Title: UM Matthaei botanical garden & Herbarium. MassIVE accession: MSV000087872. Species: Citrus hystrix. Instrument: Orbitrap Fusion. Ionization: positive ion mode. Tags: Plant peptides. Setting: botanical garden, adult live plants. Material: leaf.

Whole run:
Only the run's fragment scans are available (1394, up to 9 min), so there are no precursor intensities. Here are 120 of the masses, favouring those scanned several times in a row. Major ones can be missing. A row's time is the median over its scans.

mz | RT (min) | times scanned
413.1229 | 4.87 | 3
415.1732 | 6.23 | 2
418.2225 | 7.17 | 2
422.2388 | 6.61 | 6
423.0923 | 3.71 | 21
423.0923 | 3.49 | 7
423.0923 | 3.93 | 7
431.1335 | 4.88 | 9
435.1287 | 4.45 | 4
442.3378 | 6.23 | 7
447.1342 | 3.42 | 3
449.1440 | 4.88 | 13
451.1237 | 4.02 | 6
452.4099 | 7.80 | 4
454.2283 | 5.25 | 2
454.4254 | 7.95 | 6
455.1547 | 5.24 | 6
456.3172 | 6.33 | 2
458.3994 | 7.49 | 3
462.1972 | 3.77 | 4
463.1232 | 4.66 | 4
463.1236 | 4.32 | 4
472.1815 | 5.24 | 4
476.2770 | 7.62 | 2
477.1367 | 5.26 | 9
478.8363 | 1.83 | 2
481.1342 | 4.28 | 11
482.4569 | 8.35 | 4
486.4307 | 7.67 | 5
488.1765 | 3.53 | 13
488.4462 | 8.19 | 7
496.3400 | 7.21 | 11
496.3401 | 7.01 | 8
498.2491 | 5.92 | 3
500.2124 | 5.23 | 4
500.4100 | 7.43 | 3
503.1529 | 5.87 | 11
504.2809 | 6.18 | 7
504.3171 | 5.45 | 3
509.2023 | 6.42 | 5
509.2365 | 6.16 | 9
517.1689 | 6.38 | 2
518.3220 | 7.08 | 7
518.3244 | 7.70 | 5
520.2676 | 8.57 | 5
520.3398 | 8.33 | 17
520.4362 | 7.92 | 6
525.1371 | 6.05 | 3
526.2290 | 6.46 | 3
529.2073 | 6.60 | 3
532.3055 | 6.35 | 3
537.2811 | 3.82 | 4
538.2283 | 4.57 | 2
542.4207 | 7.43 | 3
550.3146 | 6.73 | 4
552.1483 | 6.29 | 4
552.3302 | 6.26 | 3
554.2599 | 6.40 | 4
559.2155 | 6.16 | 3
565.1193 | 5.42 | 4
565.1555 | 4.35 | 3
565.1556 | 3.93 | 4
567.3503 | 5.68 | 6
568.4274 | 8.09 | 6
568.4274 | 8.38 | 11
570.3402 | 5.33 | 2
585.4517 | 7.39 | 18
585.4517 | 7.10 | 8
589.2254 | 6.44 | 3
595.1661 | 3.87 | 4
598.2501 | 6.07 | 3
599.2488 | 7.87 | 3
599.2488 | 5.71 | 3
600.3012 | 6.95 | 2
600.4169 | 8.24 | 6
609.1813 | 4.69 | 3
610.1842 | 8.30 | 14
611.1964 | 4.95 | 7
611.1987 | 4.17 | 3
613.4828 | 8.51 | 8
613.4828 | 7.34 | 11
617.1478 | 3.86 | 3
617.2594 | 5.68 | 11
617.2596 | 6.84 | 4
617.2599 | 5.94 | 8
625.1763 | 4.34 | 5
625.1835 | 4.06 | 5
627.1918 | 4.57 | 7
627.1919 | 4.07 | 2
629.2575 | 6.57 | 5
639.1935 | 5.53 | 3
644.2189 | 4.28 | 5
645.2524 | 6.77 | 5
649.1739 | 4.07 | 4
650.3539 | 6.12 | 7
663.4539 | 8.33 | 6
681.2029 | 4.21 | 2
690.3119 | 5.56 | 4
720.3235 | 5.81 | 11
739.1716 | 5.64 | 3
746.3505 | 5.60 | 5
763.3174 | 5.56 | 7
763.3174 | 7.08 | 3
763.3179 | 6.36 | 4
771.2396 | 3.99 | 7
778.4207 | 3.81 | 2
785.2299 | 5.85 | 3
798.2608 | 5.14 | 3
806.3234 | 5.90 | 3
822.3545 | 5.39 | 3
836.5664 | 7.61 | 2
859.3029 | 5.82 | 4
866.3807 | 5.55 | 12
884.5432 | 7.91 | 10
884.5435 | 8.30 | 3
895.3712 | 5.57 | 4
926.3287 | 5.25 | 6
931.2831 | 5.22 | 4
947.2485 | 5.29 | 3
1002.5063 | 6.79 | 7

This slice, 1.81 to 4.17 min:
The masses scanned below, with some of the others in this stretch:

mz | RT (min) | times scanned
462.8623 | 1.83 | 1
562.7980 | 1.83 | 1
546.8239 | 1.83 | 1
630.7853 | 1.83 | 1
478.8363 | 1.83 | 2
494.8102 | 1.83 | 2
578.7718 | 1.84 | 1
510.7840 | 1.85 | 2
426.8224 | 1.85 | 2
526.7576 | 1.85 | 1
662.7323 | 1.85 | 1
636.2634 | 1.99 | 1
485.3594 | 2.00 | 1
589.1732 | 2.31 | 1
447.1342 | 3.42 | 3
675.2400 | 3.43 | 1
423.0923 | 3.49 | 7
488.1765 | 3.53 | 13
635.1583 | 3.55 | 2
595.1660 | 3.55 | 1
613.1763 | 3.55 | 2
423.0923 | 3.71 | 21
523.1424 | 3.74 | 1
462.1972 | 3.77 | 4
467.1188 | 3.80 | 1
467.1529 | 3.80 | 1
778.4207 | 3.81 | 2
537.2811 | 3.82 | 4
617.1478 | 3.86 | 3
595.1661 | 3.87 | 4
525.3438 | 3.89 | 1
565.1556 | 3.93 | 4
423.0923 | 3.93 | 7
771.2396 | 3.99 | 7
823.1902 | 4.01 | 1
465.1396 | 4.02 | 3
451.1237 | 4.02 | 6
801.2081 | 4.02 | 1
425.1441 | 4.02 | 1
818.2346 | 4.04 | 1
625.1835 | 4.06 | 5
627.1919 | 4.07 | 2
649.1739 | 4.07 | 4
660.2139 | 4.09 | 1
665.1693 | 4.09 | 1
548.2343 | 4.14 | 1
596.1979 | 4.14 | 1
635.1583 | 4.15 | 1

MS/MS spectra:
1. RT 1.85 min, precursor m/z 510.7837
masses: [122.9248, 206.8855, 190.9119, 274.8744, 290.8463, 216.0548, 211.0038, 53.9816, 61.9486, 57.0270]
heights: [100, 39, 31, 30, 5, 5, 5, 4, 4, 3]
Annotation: Likely inorganic or metal-containing ion.

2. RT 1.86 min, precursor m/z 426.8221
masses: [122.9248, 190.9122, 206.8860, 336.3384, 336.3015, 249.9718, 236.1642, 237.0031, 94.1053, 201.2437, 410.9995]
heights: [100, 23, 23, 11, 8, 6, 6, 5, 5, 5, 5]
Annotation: Likely inorganic or metal-containing ion.

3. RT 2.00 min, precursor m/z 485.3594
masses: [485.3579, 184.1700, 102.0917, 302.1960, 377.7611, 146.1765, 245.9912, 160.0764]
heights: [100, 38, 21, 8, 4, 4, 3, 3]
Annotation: Ion C26H49N2O6+, likely [M+H]+ of C26H48N2O6; structure open.
Peaks: 485.3579 = C26H49N2O6+ (precursor); 302.1960 = C15H28NO5+; 184.1700 = C11H22NO+; 160.0764 = C10H10NO+; 102.0917 = C5H12NO+
Possible structures for C26H48N2O6 [M+H]+ (probability): 0.49 CC1(C)CC(OC(=O)CCC(=O)OC2CC(C)(C)N(CCO)C(C)(C)C2)CC(C)(C)N1CCO; 0.05 CCON1C(C)(C)CC(OC(=O)CCC(=O)OC2CC(C)(C)N(OCC)C(C)(C)C2)CC1(C)C; 0.46 something else

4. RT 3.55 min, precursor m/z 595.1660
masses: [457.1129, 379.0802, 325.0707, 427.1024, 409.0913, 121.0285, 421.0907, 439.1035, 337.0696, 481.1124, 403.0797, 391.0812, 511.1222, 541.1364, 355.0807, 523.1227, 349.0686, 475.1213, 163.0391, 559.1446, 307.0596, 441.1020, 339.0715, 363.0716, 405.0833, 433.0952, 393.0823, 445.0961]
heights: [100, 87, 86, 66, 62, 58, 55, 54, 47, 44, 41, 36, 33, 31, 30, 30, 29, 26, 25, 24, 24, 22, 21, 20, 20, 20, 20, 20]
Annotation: Composition C27H31O15+; not identified further.
Peaks: 559.1446 = C27H27O13+ (2 H2O lost); 523.1227 = C27H23O11+; 511.1222 = C26H23O11+; 481.1124 = C25H21O10+; 457.1129 = C23H21O10+; 441.1020 = C19H21O12+; 427.1024 = C22H19O9+; 405.0833 = C19H17O10+; 393.0823 = C18H17O10+; 363.0716 = C17H15O9+; 355.0807 = C19H15O7+; 339.0715 = C15H15O9+; 325.0707 = C18H13O6+; 307.0596 = C18H11O5+; 163.0391 = C9H7O3+; 121.0285 = C7H5O2+

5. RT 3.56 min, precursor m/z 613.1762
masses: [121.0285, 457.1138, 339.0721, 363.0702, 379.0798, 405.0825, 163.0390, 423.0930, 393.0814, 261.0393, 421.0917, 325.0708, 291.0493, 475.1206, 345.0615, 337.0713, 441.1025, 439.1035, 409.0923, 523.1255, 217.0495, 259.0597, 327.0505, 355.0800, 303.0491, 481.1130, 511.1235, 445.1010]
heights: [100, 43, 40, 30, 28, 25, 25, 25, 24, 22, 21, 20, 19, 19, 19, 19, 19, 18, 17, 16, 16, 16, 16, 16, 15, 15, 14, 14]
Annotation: [M+H]+ of C27H32O16; a weak lead is O=C(CC(=O)c1c(O)c(C2OC(CO)C(O)C(O)C2O)c(O)c(C2OC(CO)C(O)C(O)C2O)c1O)c1ccc(O)cc1 or something close to it.
Peaks: 523.1255 = C27H23O11+; 511.1235 = C26H23O11+; 481.1130 = C25H21O10+; 441.1025 = C19H21O12+; 423.0930 = C19H19O11+; 405.0825 = C19H17O10+; 393.0814 = C18H17O10+; 363.0702 = C17H15O9+; 345.0615 = C17H13O8+; 339.0721 = C15H15O9+; 337.0713 = C19H13O6+; 327.0505 = C17H11O7+; 325.0708 = C18H13O6+; 303.0491 = C15H11O7+; 291.0493 = C14H11O7+; 261.0393 = C13H9O6+; 259.0597 = C14H11O5+; 217.0495 = C12H9O4+; 163.0390 = C9H7O3+; 121.0285 = C7H5O2+
Possible structures for C27H32O16 [M+H]+ (probability): 0.41 O=C(CC(=O)c1c(O)c(C2OC(CO)C(O)C(O)C2O)c(O)c(C2OC(CO)C(O)C(O)C2O)c1O)c1ccc(O)cc1; 0.14 O=C1CC(O)(c2ccc(O)cc2)Oc2c1c(O)c(C1OC(CO)C(O)C(O)C1O)c(O)c2C1OC(CO)C(O)C(O)C1O; 0.45 something else

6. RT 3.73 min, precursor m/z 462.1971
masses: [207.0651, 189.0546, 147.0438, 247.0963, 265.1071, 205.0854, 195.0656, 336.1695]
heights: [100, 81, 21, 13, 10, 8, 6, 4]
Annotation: Ion C20H32NO11+, likely [M+NH4]+ of C20H28O11; structure open. Likely class: Organooxygen compounds.
Peaks: 265.1071 = C14H17O5+; 247.0963 = C14H15O4+; 207.0651 = C11H11O4+; 205.0854 = C12H13O3+; 195.0656 = C10H11O4+; 189.0546 = C11H9O3+; 147.0438 = C9H7O2+
Possible structures for C20H28O11 [M+NH4]+ (probability): 0.19 CC(C)(O)C1Oc2ccc(CCC(=O)O)c(OC3OC(CO)C(O)C(O)C3O)c2C1O; 0.81 something else

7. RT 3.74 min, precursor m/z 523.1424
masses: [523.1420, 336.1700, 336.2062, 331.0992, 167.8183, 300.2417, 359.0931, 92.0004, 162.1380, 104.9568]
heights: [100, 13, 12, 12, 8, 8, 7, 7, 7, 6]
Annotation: Composition C22H28NaO13+; not identified further. This scan alone may not settle the call.

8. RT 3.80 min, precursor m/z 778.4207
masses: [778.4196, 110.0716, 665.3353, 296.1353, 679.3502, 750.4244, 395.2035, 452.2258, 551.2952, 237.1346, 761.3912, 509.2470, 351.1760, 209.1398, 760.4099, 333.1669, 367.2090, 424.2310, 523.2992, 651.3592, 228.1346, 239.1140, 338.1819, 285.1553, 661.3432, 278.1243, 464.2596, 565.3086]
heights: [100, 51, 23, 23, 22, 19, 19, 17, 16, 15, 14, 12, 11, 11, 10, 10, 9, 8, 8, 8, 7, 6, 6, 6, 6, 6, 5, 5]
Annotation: Ion C34H56N11O10+, likely [M+H]+ of C34H55N11O10; structure open.
Peaks: 778.4196 = C34H56N11O10+ (precursor); 760.4099 = C34H54N11O9+ (H2O lost); 750.4244 = C33H56N11O9+ (CO lost); 665.3353 = C28H45N10O9+; 565.3086 = C25H41N8O7+; 509.2470 = C21H33N8O7+; 424.2310 = C18H30N7O5+; 351.1760 = C14H27N2O8+; 296.1353 = C12H18N5O4+; 239.1140 = C10H15N4O3+; 237.1346 = C11H17N4O2+; 228.1346 = C10H18N3O3+; 209.1398 = C10H17N4O+; 110.0716 = C5H8N3+

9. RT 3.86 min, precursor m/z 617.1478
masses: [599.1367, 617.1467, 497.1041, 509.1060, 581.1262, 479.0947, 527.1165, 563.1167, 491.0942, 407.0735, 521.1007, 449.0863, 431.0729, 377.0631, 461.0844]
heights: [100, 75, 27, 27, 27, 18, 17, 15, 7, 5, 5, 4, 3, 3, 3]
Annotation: Likely Vicenin 2, O=c1cc(-c2ccc(O)cc2)oc2c(C3OC(CO)C(O)C(O)C3O)c(O)c(C3OC(CO)C(O)C(O)C3O)c(O)c12 (C27H30O15, [M+Na]+). Likely class: Flavonoids.
Peaks: 617.1467 = C27H30NaO15+ (precursor); 599.1367 = C27H28NaO14+ (H2O lost); 527.1165 = C24H24NaO12+ (C3H6O3 lost); 509.1060 = C24H22NaO11+; 497.1041 = C23H22NaO11+; 479.0947 = C23H20NaO10+; 449.0863 = C24H17O9+; 407.0735 = C20H16NaO8+
Possible structures for C27H30O15 [M+Na]+ (probability): 0.83 Vicenin 2, O=c1cc(-c2ccc(O)cc2)oc2c(C3OC(CO)C(O)C(O)C3O)c(O)c(C3OC(CO)C(O)C(O)C3O)c(O)c12; 0.04 O=c1c(-c2ccc(O)cc2)coc2c(C3OC(CO)C(O)C(O)C3O)c(O)c(C3OC(CO)C(O)C(O)C3O)c(O)c12; 0.13 something else

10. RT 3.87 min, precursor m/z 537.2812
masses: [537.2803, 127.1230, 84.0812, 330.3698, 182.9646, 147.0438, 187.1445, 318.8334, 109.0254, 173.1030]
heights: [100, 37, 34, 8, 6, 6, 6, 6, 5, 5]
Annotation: Fragments with one fitting formula: 173.1030 C6H13N4O2+, 127.1230 C7H15N2+, 84.0812 C5H10N+. Possible markers: 84.0812 (lysine or pipecolate immonium).

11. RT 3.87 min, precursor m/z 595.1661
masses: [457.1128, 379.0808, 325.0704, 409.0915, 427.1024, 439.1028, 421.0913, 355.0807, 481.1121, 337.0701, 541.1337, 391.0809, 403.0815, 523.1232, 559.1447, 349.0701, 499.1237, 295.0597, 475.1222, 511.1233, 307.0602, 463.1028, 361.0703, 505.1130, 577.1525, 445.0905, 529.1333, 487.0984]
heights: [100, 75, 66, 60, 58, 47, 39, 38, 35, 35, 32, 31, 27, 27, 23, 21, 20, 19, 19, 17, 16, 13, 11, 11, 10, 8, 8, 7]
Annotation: Elutes with scan 9, and the two masses fit one molecule, C27H30O15, as [M+Na]+ there and [M+H]+ here. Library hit: Vicenin 2; C27H30O15; [M+H]+; O1C(CO)C(O)C(O)C(O)C1c1c(O)c(C2OC(CO)C(O)C(O)C2O)c2oc(-c3ccc(O)cc3)cc(=O)c2c1O.
Peaks: 559.1447 = C27H27O13+ (2 H2O lost); 541.1337 = C27H25O12+ (3 H2O lost); 523.1232 = C27H23O11+; 511.1233 = C26H23O11+; 505.1130 = C27H21O10+; 499.1237 = C25H23O11+; 481.1121 = C25H21O10+; 463.1028 = C25H19O9+; 457.1128 = C23H21O10+; 427.1024 = C22H19O9+; 355.0807 = C19H15O7+; 337.0701 = C19H13O6+; 325.0704 = C18H13O6+; 307.0602 = C18H11O5+; 295.0597 = C17H11O5+

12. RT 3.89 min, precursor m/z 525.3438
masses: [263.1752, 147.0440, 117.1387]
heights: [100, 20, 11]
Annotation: Ion formula probably C30H45N4O4+.
Peaks: 263.1752 = C15H23N2O2+; 147.0440 = C9H7O2+; 117.1387 = C6H17N2+

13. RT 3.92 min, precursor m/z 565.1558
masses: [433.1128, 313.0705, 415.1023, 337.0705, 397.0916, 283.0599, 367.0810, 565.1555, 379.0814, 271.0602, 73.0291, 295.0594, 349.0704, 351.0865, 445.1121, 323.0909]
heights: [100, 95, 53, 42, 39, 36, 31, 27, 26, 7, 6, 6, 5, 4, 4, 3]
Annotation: Ion C26H29O14+, likely [M+H]+ of C26H28O14; structure open.
Peaks: 565.1555 = C26H29O14+ (precursor); 433.1128 = C21H21O10+; 415.1023 = C21H19O9+; 397.0916 = C21H17O8+; 367.0810 = C20H15O7+; 351.0865 = C20H15O6+; 337.0705 = C19H13O6+; 313.0705 = C17H13O6+; 295.0594 = C17H11O5+; 283.0599 = C16H11O5+; 271.0602 = C15H11O5+; 73.0291 = C3H5O2+
Possible structures for C26H28O14 [M+H]+ (probability): 0.34 O=c1cc(-c2ccc(O)cc2)oc2c(C3OC(CO)C(O)C(O)C3OC3OCC(O)C(O)C3O)c(O)cc(O)c12; 0.13 Isovitexin 2''-O-arabinoside, O=c1cc(-c2ccc(O)cc2)oc2cc(O)c(C3OC(CO)C(O)C(O)C3OC3OCC(O)C(O)C3O)c(O)c12; 0.53 something else

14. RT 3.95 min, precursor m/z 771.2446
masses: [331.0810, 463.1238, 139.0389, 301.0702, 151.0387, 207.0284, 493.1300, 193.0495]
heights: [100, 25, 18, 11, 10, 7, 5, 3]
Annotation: Fragments with one fitting formula: 151.0387 C8H7O3+, 139.0389 C7H7O3+.

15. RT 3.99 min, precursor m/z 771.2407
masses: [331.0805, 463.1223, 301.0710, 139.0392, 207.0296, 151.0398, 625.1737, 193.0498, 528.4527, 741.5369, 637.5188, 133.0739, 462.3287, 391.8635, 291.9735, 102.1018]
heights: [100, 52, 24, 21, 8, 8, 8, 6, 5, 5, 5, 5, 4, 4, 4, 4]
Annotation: Ion formula probably C30H44NO22+. The selected precursor is its M+1 isotope peak.

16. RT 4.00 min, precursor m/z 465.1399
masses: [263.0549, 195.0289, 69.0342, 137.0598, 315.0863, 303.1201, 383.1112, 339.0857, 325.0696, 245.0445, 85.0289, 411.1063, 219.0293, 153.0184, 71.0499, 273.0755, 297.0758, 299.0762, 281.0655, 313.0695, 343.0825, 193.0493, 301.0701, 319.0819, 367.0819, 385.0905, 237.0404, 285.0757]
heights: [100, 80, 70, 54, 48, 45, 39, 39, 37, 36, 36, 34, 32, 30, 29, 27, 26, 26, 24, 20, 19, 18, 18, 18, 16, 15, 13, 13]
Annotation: [M+H]+ of C22H24O11; a weak lead is COc1cc(C2Oc3cc(O)cc(O)c3C(=O)C2OC2OC(C)C(O)C(O)C2O)ccc1O or something close to it. Likely class: Flavonoids.
Peaks: 367.0819 = C20H15O7+; 343.0825 = C18H15O7+; 339.0857 = C19H15O6+; 319.0819 = C16H15O7+; 315.0863 = C17H15O6+; 301.0701 = C16H13O6+; 299.0762 = C13H15O8+; 297.0758 = C17H13O5+; 285.0757 = C16H13O5+; 281.0655 = C13H13O7+; 273.0755 = C15H13O5+; 263.0549 = C13H11O6+; 245.0445 = C13H9O5+; 237.0404 = C11H9O6+; 219.0293 = C11H7O5+; 195.0289 = C9H7O5+; 193.0493 = C10H9O4+; 153.0184 = C7H5O4+; 137.0598 = C8H9O2+; 85.0289 = C4H5O2+; 71.0499 = C4H7O+; 69.0342 = C4H5O+

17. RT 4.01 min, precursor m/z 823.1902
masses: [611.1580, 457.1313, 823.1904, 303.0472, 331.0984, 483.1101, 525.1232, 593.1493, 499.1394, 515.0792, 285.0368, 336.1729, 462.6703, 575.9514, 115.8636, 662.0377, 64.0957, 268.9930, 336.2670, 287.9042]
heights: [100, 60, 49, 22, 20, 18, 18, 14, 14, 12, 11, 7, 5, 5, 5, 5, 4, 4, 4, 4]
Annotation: Ion formula probably C34H40NaO22+.
Peaks: 823.1904 = C34H40NaO22+ (precursor); 611.1580 = C25H32NaO16+; 515.0792 = C22H20NaO13+; 483.1101 = C19H24NaO13+; 457.1313 = C18H26NaO12+; 303.0472 = C13H12NaO7+; 285.0368 = C13H10NaO6+

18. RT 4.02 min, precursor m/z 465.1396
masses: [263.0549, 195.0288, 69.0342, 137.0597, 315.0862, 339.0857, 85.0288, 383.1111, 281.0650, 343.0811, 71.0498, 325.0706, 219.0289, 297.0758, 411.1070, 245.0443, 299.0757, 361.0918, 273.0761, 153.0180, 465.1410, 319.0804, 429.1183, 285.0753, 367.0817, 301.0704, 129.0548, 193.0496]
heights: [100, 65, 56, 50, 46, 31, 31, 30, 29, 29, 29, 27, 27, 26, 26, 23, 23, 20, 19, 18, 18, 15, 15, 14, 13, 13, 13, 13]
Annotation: [M+H]+ of C22H24O11; a weak lead is COc1cc(C2Oc3cc(O)cc(O)c3C(=O)C2OC2OC(C)C(O)C(O)C2O)ccc1O or something close to it. Likely class: Flavonoids.
Peaks: 465.1410 = C22H25O11+ (precursor); 429.1183 = C22H21O9+ (2 H2O lost); 411.1070 = C22H19O8+ (3 H2O lost); 367.0817 = C20H15O7+; 361.0918 = C18H17O8+; 343.0811 = C18H15O7+; 339.0857 = C19H15O6+; 319.0804 = C16H15O7+; 315.0862 = C17H15O6+; 301.0704 = C16H13O6+; 299.0757 = C13H15O8+; 297.0758 = C17H13O5+; 285.0753 = C16H13O5+; 281.0650 = C13H13O7+; 273.0761 = C15H13O5+; 263.0549 = C13H11O6+; 245.0443 = C13H9O5+; 219.0289 = C11H7O5+; 195.0288 = C9H7O5+; 193.0496 = C10H9O4+; 153.0180 = C7H5O4+; 137.0597 = C8H9O2+; 129.0548 = C6H9O3+; 85.0288 = C4H5O2+; 71.0498 = C4H7O+; 69.0342 = C4H5O+

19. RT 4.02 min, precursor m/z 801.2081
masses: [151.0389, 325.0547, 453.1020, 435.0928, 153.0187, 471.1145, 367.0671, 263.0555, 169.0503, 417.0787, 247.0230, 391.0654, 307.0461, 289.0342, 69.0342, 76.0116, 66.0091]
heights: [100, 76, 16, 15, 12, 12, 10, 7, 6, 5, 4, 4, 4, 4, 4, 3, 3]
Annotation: Ion formula probably C34H41O22+.
Peaks: 471.1145 = C20H23O13+; 453.1020 = C20H21O12+; 435.0928 = C20H19O11+; 391.0654 = C18H15O10+; 367.0671 = C16H15O10+; 325.0547 = C14H13O9+; 307.0461 = C14H11O8+; 263.0555 = C13H11O6+; 247.0230 = C12H7O6+; 169.0503 = C8H9O4+; 153.0187 = C7H5O4+; 151.0389 = C8H7O3+

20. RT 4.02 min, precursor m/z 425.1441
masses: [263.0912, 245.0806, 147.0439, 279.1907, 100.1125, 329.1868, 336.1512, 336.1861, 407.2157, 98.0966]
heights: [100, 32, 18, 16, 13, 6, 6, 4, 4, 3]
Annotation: Ion formula probably C20H25O10+. This ion alone may not settle the call.
Peaks: 263.0912 = C14H15O5+; 245.0806 = C14H13O4+; 147.0439 = C9H7O2+

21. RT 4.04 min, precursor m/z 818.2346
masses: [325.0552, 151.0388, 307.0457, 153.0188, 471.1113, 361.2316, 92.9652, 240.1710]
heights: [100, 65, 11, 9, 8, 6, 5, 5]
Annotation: Ion formula probably C34H44NO22+. This ion alone may not settle the call.
Peaks: 325.0552 = C14H13O9+; 307.0457 = C14H11O8+; 153.0188 = C7H5O4+; 151.0388 = C8H7O3+

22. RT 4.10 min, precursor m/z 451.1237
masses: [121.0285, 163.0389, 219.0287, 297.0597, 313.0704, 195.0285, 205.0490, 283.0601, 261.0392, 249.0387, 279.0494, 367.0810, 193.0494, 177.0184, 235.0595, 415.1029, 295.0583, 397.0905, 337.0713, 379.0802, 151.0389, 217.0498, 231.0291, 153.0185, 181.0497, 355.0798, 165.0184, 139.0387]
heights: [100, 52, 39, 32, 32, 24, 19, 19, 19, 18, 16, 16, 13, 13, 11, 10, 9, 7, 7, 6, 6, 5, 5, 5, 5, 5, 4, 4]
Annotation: Tentatively 6C-glucosyl-2-hydroxynaringenin, O=C(CC(=O)c1c(O)cc(O)c(C2OC(CO)C(O)C(O)C2O)c1O)c1ccc(O)cc1 (C21H22O11, [M+H]+).
Peaks: 415.1029 = C21H19O9+ (2 H2O lost); 367.0810 = C20H15O7+; 337.0713 = C19H13O6+; 313.0704 = C17H13O6+; 297.0597 = C13H13O8+; 283.0601 = C16H11O5+; 279.0494 = C13H11O7+; 261.0392 = C13H9O6+; 249.0387 = C12H9O6+; 235.0595 = C12H11O5+; 231.0291 = C12H7O5+; 219.0287 = C11H7O5+; 217.0498 = C12H9O4+; 205.0490 = C11H9O4+; 195.0285 = C9H7O5+; 193.0494 = C10H9O4+; 181.0497 = C9H9O4+; 177.0184 = C9H5O4+; 165.0184 = C8H5O4+; 163.0389 = C9H7O3+; 153.0185 = C7H5O4+; 151.0389 = C8H7O3+; 121.0285 = C7H5O2+
Possible structures for C21H22O11 [M+H]+ (probability): 0.56 6C-glucosyl-2-hydroxynaringenin, O=C(CC(=O)c1c(O)cc(O)c(C2OC(CO)C(O)C(O)C2O)c1O)c1ccc(O)cc1; 0.05 O=C1CC(O)(c2ccc(O)cc2)Oc2c1c(O)cc(O)c2C1OC(CO)C(O)C(O)C1O; 0.39 something else

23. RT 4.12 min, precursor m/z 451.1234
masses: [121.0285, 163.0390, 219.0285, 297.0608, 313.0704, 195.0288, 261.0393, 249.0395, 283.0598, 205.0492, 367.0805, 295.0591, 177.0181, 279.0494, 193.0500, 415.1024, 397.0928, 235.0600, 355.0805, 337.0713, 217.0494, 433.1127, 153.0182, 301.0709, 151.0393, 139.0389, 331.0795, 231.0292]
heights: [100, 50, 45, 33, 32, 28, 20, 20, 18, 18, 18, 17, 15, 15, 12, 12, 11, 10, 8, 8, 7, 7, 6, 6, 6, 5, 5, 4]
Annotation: Tentatively 6C-glucosyl-2-hydroxynaringenin, O=C(CC(=O)c1c(O)cc(O)c(C2OC(CO)C(O)C(O)C2O)c1O)c1ccc(O)cc1 (C21H22O11, [M+H]+).
Peaks: 433.1127 = C21H21O10+ (H2O lost); 415.1024 = C21H19O9+ (2 H2O lost); 397.0928 = C21H17O8+ (3 H2O lost); 367.0805 = C20H15O7+; 355.0805 = C19H15O7+; 337.0713 = C19H13O6+; 313.0704 = C17H13O6+; 301.0709 = C16H13O6+; 297.0608 = C13H13O8+; 283.0598 = C16H11O5+; 279.0494 = C13H11O7+; 261.0393 = C13H9O6+; 249.0395 = C12H9O6+; 235.0600 = C12H11O5+; 231.0292 = C12H7O5+; 219.0285 = C11H7O5+; 217.0494 = C12H9O4+; 205.0492 = C11H9O4+; 195.0288 = C9H7O5+; 193.0500 = C10H9O4+; 177.0181 = C9H5O4+; 163.0390 = C9H7O3+; 153.0182 = C7H5O4+; 151.0393 = C8H7O3+; 139.0389 = C7H7O3+; 121.0285 = C7H5O2+
Possible structures for C21H22O11 [M+H]+ (probability): 0.56 6C-glucosyl-2-hydroxynaringenin, O=C(CC(=O)c1c(O)cc(O)c(C2OC(CO)C(O)C(O)C2O)c1O)c1ccc(O)cc1; 0.05 O=C1CC(O)(c2ccc(O)cc2)Oc2c1c(O)cc(O)c2C1OC(CO)C(O)C(O)C1O; 0.39 something else

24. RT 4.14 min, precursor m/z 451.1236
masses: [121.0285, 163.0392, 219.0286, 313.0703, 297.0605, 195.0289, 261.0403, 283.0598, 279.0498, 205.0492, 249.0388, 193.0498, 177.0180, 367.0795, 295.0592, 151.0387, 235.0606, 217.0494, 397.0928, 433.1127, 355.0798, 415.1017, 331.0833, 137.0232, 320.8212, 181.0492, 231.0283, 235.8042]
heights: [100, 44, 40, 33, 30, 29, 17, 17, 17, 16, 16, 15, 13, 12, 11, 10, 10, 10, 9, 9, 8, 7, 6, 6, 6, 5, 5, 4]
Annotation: Tentatively 6C-glucosyl-2-hydroxynaringenin, O=C(CC(=O)c1c(O)cc(O)c(C2OC(CO)C(O)C(O)C2O)c1O)c1ccc(O)cc1 (C21H22O11, [M+H]+).
Peaks: 433.1127 = C21H21O10+ (H2O lost); 415.1017 = C21H19O9+ (2 H2O lost); 397.0928 = C21H17O8+ (3 H2O lost); 313.0703 = C17H13O6+; 297.0605 = C13H13O8+; 283.0598 = C16H11O5+; 279.0498 = C13H11O7+; 261.0403 = C13H9O6+; 249.0388 = C12H9O6+; 235.0606 = C12H11O5+; 231.0283 = C12H7O5+; 219.0286 = C11H7O5+; 217.0494 = C12H9O4+; 205.0492 = C11H9O4+; 195.0289 = C9H7O5+; 193.0498 = C10H9O4+; 181.0492 = C9H9O4+; 177.0180 = C9H5O4+; 163.0392 = C9H7O3+; 151.0387 = C8H7O3+; 137.0232 = C7H5O3+; 121.0285 = C7H5O2+
Possible structures for C21H22O11 [M+H]+ (probability): 0.55 6C-glucosyl-2-hydroxynaringenin, O=C(CC(=O)c1c(O)cc(O)c(C2OC(CO)C(O)C(O)C2O)c1O)c1ccc(O)cc1; 0.05 O=C1CC(O)(c2ccc(O)cc2)Oc2c1c(O)cc(O)c2C1OC(CO)C(O)C(O)C1O; 0.40 something else

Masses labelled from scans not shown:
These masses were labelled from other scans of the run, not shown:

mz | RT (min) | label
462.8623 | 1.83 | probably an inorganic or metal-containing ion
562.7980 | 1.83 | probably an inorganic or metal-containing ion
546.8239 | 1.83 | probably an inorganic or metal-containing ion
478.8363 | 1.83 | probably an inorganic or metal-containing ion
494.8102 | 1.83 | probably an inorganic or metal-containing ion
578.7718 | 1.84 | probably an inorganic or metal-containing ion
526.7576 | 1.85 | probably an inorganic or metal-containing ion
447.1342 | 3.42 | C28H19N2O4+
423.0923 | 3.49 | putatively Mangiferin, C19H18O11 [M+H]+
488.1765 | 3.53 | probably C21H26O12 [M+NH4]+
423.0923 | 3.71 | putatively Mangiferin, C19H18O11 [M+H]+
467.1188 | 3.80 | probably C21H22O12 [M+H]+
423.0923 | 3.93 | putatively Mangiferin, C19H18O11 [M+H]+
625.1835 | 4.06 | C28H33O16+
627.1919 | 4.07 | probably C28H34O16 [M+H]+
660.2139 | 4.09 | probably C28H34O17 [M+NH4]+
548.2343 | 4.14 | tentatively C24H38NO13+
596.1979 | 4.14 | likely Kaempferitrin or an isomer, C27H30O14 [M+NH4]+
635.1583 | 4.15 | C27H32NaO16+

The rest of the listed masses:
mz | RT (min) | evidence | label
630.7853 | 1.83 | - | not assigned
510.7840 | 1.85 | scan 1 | probably an inorganic or metal-containing ion
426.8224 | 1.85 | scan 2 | probably an inorganic or metal-containing ion
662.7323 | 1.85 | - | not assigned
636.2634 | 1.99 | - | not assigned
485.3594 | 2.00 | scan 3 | probably C26H48N2O6 [M+H]+
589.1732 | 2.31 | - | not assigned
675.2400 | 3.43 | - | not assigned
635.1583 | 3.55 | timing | probably [M+Na]+ of the molecule that gives 613.1763 (C27H32O16)
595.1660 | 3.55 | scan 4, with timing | probably [M+H-H2O]+ of the molecule that gives 613.1763 (C27H32O16)
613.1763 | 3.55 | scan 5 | tentatively O=C(CC(=O)c1c(O)c(C2OC(CO)C(O)C(O)C2O)c(O)c(C2OC(CO)C(O)C(O)C2O)c1O)c1ccc(O)cc1 or an isomer, C27H32O16 [M+H]+
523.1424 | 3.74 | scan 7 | probably C22H28NaO13+
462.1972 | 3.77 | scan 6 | probably C20H28O11 [M+NH4]+
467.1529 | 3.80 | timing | probably [M+Na]+ of the molecule that gives 462.1972 (C20H28O11)
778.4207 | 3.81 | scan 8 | probably C34H55N11O10 [M+H]+
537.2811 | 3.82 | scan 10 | not assigned
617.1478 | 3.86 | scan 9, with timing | probably [M+Na]+ of the molecule that gives 595.1661 (putatively Vicenin 2)
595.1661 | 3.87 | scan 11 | putatively Vicenin 2, C27H30O15 [M+H]+
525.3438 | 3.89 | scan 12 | tentatively C30H45N4O4+
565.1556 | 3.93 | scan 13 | probably C26H28O14 [M+H]+
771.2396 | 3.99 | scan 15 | perhaps an isotope peak of C30H44NO22+
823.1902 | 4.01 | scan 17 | tentatively C34H40NaO22+
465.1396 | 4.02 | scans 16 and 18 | tentatively COc1cc(C2Oc3cc(O)cc(O)c3C(=O)C2OC2OC(C)C(O)C(O)C2O)ccc1O or an isomer, C22H24O11 [M+H]+
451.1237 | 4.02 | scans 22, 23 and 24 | tentatively 6C-glucosyl-2-hydroxynaringenin, C21H22O11 [M+H]+
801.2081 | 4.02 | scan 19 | tentatively C34H41O22+
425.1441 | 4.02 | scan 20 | tentatively C20H25O10+
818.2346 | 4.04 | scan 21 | tentatively C34H44NO22+
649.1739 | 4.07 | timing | probably [M+Na]+ of the molecule that gives 627.1919 (C28H34O16)
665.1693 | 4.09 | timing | probably [M+Na]+ of the molecule that gives 660.2139 (C28H34O17)

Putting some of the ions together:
- At 3.55 min, 3 masses probably come from one molecule, tentatively O=C(CC(=O)c1c(O)c(C2OC(CO)C(O)C(O)C2O)c(O)c(C2OC(CO)C(O)C(O)C2O)c1O)c1ccc(O)cc1 or an isomer (C27H32O16): 613.1763 [M+H]+, 635.1583 [M+Na]+ and 595.1660 [M+H-H2O]+.
- At 3.77 min, 2 masses probably come from one molecule, C20H28O11: 462.1972 [M+NH4]+ and 467.1529 [M+Na]+.
- At 3.87 min, 2 masses probably come from one molecule, putatively Vicenin 2 (C27H30O15): 595.1661 [M+H]+ and 617.1478 [M+Na]+.
- At 4.07 min, 2 masses probably come from one molecule, C28H34O16: 627.1919 [M+H]+ and 649.1739 [M+Na]+.
- At 4.09 min, 2 masses probably come from one molecule, C28H34O17: 660.2139 [M+NH4]+ and 665.1693 [M+Na]+.